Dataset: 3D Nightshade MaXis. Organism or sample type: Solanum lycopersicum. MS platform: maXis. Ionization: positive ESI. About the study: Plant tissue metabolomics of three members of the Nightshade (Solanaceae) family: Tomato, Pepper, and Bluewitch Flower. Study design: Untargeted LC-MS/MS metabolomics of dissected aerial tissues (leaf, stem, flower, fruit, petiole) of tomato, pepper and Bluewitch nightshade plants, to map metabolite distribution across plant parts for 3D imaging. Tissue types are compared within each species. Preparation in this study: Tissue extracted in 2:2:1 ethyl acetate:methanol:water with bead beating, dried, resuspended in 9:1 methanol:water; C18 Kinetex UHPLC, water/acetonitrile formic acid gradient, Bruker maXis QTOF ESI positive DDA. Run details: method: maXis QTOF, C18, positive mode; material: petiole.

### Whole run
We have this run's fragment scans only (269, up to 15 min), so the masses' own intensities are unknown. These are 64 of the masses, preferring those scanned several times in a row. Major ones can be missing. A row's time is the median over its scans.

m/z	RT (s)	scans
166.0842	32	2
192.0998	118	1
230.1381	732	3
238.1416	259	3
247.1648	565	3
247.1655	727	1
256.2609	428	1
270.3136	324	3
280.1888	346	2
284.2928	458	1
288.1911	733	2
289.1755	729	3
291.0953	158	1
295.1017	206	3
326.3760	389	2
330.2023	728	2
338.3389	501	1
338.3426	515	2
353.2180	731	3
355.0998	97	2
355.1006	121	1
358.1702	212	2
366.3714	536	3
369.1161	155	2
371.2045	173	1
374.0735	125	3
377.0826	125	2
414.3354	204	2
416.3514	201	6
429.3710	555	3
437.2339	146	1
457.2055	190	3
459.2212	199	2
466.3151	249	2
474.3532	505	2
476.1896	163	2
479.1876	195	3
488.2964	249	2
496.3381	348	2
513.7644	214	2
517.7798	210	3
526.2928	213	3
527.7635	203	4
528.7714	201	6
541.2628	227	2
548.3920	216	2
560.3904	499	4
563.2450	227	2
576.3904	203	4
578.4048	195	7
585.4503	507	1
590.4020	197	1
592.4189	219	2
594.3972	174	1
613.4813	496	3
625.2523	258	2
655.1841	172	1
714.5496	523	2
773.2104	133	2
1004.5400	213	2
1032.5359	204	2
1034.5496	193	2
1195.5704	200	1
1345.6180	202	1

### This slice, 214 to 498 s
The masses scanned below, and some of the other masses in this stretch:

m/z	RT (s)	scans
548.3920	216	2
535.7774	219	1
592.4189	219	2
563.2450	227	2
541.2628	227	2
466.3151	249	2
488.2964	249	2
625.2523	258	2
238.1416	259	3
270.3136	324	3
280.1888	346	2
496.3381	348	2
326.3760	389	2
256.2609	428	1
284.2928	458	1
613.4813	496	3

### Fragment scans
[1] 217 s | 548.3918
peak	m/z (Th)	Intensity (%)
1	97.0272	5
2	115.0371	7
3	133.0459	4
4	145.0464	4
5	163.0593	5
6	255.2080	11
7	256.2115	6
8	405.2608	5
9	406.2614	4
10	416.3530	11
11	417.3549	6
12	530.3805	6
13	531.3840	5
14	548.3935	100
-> C32H54NO6+; most likely C32H53NO6 as [M+H]+. No structure assigned. A better scan would help confirm this. Confidence 0.72.
Assigned peaks: 97.0272 = C5H5O2+ | 163.0593 = C6H11O5+ | 405.2608 = C24H37O5+ | 406.2614 = C23H36NO5+ | 416.3530 = C27H46NO2+ | 530.3805 = C32H52NO5+ (H2O lost) | 548.3935 = precursor
Candidates for C32H53NO6 [M+H]+, with the chance of each: CC1CCC2(NC1)OC1CC3C4CCC5CC(OC6OCC(O)C(O)C6O)CCC5(C)C4CCC3(C)C1C2C (in silico), p=11% | something else, p=89%

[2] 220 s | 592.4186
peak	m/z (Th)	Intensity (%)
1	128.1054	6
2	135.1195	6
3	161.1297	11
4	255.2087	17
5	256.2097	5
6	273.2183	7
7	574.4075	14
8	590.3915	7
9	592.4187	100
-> Tentative composition C34H58NO7+. A better scan would help confirm this.

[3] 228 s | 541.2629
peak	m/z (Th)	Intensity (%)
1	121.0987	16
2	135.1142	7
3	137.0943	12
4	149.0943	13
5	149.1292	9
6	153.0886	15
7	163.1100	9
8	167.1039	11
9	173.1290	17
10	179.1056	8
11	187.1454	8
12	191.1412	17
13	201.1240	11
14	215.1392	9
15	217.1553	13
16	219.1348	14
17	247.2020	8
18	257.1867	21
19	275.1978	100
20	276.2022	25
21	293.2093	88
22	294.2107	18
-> The ion is C27H41O11+. This ion alone may not settle the call. Some main peaks are unassigned, so the spectrum may be mixed.

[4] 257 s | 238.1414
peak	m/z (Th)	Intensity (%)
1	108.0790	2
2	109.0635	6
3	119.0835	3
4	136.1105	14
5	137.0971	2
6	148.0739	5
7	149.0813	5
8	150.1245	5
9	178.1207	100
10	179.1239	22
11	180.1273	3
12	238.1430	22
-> Tentative composition C13H20NO3+. A better scan would help confirm this. Some main peaks are unassigned, so the spectrum may be mixed.

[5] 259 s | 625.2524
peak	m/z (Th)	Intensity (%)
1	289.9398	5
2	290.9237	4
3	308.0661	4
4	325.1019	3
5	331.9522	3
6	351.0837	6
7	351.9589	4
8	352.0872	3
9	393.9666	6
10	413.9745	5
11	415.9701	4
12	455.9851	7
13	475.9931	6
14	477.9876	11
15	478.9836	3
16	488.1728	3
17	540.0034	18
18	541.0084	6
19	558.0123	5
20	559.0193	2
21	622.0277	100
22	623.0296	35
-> Tentative composition C36H37N2O8+. Some main peaks are unassigned, so the spectrum may be mixed.

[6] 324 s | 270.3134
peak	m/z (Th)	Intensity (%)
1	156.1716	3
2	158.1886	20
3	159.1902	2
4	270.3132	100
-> The ion is C18H40N+. A better scan would help confirm this.

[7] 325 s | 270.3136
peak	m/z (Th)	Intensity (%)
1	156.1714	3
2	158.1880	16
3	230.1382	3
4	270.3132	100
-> The ion is C18H40N+. A better scan would help confirm this.

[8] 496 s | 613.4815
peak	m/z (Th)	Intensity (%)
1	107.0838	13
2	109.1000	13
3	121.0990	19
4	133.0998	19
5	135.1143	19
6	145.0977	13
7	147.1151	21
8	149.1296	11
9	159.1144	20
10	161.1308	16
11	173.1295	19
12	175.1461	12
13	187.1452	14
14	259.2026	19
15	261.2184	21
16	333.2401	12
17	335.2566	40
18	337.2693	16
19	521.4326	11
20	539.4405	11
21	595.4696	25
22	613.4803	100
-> The ion is C39H65O5+. A better scan would help confirm this. Some main peaks are unassigned, so the spectrum may be mixed.

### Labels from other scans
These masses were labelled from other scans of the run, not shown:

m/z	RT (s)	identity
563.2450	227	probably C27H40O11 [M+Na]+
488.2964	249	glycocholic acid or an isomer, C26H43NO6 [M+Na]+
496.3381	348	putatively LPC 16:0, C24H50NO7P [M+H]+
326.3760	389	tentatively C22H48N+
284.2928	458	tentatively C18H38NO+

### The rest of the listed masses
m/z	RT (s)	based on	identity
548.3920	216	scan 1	probably C32H53NO6 [M+H]+
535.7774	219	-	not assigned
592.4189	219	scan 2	tentatively C34H58NO7+
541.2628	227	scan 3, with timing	probably [M+H]+ of the molecule that gives 563.2450 (C27H40O11)
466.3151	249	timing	probably [M+H]+ of the molecule that gives 488.2964 (glycocholic acid or an isomer)
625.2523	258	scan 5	tentatively C36H37N2O8+ (the spectrum may be mixed)
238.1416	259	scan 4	tentatively C13H20NO3+ (the spectrum may be mixed)
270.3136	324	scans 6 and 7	probably C18H40N+
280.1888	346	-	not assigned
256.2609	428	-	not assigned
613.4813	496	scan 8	probably C39H65O5+ (the spectrum may be mixed)

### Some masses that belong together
- At 227 s, 2 masses probably come from one molecule, C27H40O11: 563.2450 [M+Na]+ and 541.2628 [M+H]+.
- At 249 s, 2 masses probably come from one molecule, glycocholic acid or an isomer (C26H43NO6): 488.2964 [M+Na]+ and 466.3151 [M+H]+.